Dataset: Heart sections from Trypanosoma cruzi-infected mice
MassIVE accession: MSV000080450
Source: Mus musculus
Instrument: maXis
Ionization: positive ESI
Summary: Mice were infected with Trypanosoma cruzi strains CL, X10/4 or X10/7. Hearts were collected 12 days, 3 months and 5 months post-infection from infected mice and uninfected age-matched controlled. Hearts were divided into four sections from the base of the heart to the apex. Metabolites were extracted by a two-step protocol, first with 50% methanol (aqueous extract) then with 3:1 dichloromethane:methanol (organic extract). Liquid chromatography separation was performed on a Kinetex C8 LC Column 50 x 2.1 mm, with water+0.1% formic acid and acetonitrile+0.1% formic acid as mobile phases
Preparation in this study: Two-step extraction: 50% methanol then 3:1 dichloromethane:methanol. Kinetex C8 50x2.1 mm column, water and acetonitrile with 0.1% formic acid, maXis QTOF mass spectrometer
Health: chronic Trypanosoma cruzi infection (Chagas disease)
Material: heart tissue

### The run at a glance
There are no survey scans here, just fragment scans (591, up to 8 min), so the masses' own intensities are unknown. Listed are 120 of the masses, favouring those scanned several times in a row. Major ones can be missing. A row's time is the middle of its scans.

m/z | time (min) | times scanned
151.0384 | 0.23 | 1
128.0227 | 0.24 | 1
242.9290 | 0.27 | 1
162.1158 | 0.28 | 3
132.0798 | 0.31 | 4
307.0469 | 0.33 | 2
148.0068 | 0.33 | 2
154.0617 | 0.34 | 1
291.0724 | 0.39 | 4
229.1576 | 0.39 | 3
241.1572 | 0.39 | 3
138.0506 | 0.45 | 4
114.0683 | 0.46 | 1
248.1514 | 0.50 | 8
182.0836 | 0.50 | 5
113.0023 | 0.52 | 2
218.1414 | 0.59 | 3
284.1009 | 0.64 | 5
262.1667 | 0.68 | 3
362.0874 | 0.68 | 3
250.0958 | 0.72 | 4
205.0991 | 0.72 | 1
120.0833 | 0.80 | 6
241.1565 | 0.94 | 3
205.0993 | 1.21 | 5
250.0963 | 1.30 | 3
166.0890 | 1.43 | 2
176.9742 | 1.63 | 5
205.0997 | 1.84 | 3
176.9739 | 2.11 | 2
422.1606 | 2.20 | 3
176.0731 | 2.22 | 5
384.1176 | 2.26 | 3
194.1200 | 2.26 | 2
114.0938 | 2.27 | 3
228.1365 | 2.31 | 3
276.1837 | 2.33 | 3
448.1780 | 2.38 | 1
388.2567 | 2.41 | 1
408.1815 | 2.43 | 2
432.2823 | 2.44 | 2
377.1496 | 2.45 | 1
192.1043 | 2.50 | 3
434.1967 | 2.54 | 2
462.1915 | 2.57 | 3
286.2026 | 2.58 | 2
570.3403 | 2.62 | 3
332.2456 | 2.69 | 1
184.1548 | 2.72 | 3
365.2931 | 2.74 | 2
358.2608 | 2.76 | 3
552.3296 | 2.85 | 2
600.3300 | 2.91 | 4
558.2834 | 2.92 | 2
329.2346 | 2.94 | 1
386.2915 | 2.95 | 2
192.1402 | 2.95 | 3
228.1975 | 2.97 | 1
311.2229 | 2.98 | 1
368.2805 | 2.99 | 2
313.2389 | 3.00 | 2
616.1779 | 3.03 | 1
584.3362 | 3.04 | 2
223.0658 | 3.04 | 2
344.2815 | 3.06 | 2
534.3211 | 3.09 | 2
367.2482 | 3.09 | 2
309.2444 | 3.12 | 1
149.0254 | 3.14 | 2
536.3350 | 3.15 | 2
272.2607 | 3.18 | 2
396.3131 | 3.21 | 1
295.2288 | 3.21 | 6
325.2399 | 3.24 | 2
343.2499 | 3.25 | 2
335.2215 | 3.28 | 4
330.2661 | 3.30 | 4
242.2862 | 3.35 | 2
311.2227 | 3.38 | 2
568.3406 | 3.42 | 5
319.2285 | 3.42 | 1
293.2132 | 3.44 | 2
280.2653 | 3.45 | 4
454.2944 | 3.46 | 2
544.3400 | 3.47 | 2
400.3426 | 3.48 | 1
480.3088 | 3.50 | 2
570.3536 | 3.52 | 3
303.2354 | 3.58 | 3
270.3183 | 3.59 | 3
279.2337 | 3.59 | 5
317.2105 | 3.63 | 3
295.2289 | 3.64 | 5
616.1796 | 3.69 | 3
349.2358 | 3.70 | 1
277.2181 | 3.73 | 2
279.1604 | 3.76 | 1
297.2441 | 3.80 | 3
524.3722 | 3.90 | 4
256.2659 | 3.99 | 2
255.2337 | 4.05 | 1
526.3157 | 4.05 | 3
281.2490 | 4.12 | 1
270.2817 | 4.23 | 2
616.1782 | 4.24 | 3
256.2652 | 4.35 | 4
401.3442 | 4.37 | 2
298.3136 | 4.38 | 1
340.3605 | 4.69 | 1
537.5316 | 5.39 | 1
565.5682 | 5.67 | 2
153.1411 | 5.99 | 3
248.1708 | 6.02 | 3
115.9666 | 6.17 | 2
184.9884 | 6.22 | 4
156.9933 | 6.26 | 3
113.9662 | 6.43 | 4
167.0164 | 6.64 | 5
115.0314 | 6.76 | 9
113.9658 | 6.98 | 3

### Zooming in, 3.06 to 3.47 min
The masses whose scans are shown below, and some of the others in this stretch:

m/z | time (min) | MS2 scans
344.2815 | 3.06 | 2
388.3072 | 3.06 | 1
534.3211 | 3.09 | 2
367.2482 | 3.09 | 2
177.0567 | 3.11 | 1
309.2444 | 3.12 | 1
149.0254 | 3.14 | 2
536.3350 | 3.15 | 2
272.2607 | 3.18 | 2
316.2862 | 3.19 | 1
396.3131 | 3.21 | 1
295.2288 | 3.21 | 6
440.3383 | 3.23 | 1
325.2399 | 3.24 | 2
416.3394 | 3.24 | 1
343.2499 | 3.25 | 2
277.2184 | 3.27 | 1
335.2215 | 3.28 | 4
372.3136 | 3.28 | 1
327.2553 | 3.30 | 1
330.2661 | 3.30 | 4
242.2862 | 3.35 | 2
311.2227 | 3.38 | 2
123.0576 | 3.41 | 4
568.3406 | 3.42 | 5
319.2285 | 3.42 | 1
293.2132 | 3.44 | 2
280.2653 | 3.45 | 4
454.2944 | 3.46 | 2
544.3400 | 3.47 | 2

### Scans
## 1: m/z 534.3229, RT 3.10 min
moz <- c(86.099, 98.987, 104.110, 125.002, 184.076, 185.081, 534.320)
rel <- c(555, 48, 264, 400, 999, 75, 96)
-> Probably PC 18:2, C26H48NO8P, as [M+H]+.
Peaks: m/z 184.076 C12H10NO+; m/z 534.320 precursor

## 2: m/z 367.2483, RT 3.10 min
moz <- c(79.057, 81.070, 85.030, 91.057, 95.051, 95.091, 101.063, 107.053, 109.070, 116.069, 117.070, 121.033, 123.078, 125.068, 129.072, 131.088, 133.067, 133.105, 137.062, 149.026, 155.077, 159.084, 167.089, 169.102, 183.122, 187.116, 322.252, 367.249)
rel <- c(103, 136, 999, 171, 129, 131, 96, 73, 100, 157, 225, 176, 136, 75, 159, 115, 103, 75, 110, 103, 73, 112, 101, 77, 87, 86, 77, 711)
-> The ion is C21H35O5+. A better scan would help confirm this. Some main peaks are unassigned, so the spectrum may be mixed.

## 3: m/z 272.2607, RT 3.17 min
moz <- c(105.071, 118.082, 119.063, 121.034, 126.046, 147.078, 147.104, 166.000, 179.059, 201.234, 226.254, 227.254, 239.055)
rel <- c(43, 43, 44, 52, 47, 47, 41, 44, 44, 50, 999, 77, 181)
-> Tentative composition C16H34NO2+. A better scan would help confirm this.
Peaks: m/z 105.071 C8H9+; m/z 226.254 C15H32N+ loss of CH2O2

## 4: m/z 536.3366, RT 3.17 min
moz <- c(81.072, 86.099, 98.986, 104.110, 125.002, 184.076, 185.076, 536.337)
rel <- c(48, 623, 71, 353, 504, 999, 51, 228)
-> Likely formula C26H50NO8P ([M+H]+, ion C26H51NO8P+). Class: Glycerophospholipids.
Peaks: m/z 98.986 H4O4P+; m/z 184.076 C12H10NO+; m/z 536.337 precursor

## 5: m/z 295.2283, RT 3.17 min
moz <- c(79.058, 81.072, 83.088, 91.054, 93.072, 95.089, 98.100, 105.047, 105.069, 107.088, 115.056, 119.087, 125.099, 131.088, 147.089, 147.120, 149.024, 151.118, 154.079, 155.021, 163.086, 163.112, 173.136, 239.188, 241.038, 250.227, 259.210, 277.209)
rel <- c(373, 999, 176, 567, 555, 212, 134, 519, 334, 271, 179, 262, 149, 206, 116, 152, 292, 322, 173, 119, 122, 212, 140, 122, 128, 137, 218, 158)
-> Tentative composition C18H31O3+. Some main peaks are unassigned, so the spectrum may be mixed.

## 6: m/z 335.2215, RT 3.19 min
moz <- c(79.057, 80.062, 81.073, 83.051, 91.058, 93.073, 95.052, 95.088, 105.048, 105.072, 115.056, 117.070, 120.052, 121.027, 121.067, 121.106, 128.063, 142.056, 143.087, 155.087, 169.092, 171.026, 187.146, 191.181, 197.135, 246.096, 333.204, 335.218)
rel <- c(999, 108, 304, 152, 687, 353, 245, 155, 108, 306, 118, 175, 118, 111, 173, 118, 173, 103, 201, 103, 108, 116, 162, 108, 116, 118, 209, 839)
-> The ion is C20H31O4+. Some main peaks are unassigned, so the spectrum may be mixed.

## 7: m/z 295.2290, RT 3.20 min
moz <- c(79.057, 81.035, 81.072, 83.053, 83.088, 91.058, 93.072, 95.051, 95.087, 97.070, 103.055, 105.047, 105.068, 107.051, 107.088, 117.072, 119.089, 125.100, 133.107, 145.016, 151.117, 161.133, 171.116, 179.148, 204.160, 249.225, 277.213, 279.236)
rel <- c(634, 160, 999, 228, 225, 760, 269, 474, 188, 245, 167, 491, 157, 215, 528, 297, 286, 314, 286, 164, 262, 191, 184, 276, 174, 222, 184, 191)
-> The ion is C18H31O3+. A better scan would help confirm this. Some main peaks are unassigned, so the spectrum may be mixed.

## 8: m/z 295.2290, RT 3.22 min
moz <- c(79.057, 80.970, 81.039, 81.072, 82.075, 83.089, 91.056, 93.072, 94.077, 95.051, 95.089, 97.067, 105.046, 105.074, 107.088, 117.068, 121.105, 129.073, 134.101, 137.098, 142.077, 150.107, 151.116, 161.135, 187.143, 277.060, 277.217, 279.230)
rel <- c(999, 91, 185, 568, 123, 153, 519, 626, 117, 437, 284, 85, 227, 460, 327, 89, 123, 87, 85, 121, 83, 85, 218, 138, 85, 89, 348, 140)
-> Tentative composition C18H31O3+. Some main peaks are unassigned, so the spectrum may be mixed.

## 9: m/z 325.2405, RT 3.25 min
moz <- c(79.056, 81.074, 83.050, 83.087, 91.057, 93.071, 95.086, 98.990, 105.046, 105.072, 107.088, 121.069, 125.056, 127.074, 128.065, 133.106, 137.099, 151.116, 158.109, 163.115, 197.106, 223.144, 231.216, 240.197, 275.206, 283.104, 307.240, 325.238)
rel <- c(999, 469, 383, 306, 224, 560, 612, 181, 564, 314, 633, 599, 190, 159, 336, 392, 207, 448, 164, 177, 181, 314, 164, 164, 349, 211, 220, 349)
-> The ion is C19H33O4+. A better scan would help confirm this. Some main peaks are unassigned, so the spectrum may be mixed.

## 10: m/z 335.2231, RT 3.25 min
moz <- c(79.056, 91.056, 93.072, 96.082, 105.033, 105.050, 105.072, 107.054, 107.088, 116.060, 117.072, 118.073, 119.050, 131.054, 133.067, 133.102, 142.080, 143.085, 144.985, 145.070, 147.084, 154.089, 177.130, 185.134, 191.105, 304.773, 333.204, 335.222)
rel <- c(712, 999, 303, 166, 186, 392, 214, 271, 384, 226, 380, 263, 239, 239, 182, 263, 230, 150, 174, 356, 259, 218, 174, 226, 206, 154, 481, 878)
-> The ion is C20H31O4+. Some main peaks are unassigned, so the spectrum may be mixed.

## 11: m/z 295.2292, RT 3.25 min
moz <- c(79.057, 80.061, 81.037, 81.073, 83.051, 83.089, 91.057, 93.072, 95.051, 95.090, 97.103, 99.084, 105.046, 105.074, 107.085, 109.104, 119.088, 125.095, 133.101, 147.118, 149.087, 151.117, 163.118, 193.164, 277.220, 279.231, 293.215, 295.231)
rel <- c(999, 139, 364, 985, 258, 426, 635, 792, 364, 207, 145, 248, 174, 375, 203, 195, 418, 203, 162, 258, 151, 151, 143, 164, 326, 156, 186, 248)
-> The ion is C18H31O3+. A better scan would help confirm this. Some main peaks are unassigned, so the spectrum may be mixed.

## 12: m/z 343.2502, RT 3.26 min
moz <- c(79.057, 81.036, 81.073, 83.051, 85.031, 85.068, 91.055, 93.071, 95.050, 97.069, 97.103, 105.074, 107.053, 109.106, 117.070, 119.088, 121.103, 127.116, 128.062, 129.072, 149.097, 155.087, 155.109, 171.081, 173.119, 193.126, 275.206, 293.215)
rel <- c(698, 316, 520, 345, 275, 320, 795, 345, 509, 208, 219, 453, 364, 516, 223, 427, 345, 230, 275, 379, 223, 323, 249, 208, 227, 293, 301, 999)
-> Tentative composition C19H35O5+. Another ion of the same compound would help confirm this. Some main peaks are unassigned, so the spectrum may be mixed.

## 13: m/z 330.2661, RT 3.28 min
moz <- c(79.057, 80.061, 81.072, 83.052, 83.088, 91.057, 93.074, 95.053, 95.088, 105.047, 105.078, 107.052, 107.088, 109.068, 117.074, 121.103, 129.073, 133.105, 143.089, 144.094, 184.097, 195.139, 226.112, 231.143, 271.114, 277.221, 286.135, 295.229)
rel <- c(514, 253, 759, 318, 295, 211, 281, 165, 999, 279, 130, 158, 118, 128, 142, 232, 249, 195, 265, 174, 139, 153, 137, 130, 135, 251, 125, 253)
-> The ion is C18H36NO4+. A better scan would help confirm this. Some main peaks are unassigned, so the spectrum may be mixed.

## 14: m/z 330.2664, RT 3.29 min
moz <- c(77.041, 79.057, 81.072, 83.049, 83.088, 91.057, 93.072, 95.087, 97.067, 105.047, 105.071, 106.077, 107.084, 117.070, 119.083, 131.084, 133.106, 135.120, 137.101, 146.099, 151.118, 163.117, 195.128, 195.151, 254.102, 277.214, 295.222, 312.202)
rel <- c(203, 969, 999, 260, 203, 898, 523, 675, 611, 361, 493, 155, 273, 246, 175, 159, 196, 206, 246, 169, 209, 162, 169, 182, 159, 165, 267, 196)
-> The ion is C18H36NO4+. A better scan would help confirm this. Some main peaks are unassigned, so the spectrum may be mixed.

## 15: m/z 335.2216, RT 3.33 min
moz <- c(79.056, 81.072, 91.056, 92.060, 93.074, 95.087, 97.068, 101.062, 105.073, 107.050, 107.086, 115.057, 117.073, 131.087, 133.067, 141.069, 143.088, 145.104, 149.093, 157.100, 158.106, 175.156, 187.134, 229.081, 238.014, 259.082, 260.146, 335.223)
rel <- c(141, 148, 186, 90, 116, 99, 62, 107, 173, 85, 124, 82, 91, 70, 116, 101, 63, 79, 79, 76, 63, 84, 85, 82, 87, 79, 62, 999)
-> The ion is C20H31O4+.

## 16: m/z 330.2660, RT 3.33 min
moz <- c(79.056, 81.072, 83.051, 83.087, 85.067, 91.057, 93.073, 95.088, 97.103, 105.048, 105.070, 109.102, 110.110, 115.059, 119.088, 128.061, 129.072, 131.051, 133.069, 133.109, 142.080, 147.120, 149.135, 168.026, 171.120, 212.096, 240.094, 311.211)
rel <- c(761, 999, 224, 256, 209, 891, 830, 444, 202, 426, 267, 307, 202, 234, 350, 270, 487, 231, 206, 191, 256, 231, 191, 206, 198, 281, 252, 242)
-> Tentative composition C18H36NO4+. Some main peaks are unassigned, so the spectrum may be mixed.

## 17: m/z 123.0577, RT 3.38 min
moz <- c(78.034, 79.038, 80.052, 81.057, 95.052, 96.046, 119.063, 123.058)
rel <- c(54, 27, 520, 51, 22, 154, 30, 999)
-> Precursor loses HNCO to 80.052.

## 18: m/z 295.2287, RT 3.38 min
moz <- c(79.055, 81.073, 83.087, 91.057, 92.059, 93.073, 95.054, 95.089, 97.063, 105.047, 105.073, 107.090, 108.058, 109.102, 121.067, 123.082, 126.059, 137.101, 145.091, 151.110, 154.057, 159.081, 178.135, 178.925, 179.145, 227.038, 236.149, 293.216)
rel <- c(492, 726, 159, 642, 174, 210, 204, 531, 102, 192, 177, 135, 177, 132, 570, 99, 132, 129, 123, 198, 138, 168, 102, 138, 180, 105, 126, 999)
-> Tentative composition C18H31O3+. Some main peaks are unassigned, so the spectrum may be mixed.

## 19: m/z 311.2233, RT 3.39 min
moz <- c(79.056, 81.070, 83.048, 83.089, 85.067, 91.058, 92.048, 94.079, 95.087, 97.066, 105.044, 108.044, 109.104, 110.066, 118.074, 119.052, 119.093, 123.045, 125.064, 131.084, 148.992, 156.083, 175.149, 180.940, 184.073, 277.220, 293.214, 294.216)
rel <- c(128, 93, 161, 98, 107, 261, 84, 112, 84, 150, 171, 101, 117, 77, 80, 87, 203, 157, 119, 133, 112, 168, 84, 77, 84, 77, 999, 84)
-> Tentative composition C18H31O4+. Some main peaks are unassigned, so the spectrum may be mixed.

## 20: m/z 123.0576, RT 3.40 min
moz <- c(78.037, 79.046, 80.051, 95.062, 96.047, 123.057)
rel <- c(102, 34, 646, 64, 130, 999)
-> Tentative composition C4H12O2P+. Possibly formed in the source.

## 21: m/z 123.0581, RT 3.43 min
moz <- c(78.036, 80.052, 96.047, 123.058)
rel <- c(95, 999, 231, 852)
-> Precursor loses HCN to 96.047, HNCO to 80.052.

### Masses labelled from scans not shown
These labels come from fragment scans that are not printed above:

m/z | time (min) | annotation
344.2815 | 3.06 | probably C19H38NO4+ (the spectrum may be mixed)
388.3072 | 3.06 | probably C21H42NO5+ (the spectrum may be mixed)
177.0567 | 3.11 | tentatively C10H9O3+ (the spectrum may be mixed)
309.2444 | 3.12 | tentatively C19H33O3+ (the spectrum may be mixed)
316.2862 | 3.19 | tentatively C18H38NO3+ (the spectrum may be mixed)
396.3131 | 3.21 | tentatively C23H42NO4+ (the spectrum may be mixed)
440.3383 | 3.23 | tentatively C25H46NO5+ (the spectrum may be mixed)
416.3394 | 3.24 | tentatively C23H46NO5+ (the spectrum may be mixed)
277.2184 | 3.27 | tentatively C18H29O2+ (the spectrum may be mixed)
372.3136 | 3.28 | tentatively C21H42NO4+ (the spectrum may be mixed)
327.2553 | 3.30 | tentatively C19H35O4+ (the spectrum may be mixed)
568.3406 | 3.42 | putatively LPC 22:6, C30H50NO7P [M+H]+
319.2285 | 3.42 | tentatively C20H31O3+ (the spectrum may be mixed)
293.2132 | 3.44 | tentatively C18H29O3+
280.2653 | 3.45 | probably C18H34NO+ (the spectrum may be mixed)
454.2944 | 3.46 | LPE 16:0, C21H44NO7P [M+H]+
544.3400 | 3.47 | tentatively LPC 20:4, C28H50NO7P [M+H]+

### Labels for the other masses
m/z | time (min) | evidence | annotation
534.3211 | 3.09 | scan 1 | likely PC 18:2, C26H48NO8P [M+H]+
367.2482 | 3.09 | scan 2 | probably C21H35O5+ (the spectrum may be mixed)
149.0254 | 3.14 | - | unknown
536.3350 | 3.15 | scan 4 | probably C26H50NO8P [M+H]+
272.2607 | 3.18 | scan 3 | tentatively C16H34NO2+
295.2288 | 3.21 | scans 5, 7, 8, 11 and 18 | tentatively C18H31O3+ (the spectrum may be mixed)
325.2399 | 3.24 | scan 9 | probably C19H33O4+ (the spectrum may be mixed)
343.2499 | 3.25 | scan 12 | tentatively C19H35O5+ (the spectrum may be mixed)
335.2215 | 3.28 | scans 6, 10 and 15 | probably C20H31O4+ (the spectrum may be mixed)
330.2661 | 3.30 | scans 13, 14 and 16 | probably C18H36NO4+ (the spectrum may be mixed)
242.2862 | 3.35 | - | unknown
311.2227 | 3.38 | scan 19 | tentatively C18H31O4+ (the spectrum may be mixed)
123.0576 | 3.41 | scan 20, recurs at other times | tentatively C4H12O2P+ (perhaps background, or a peak's tail)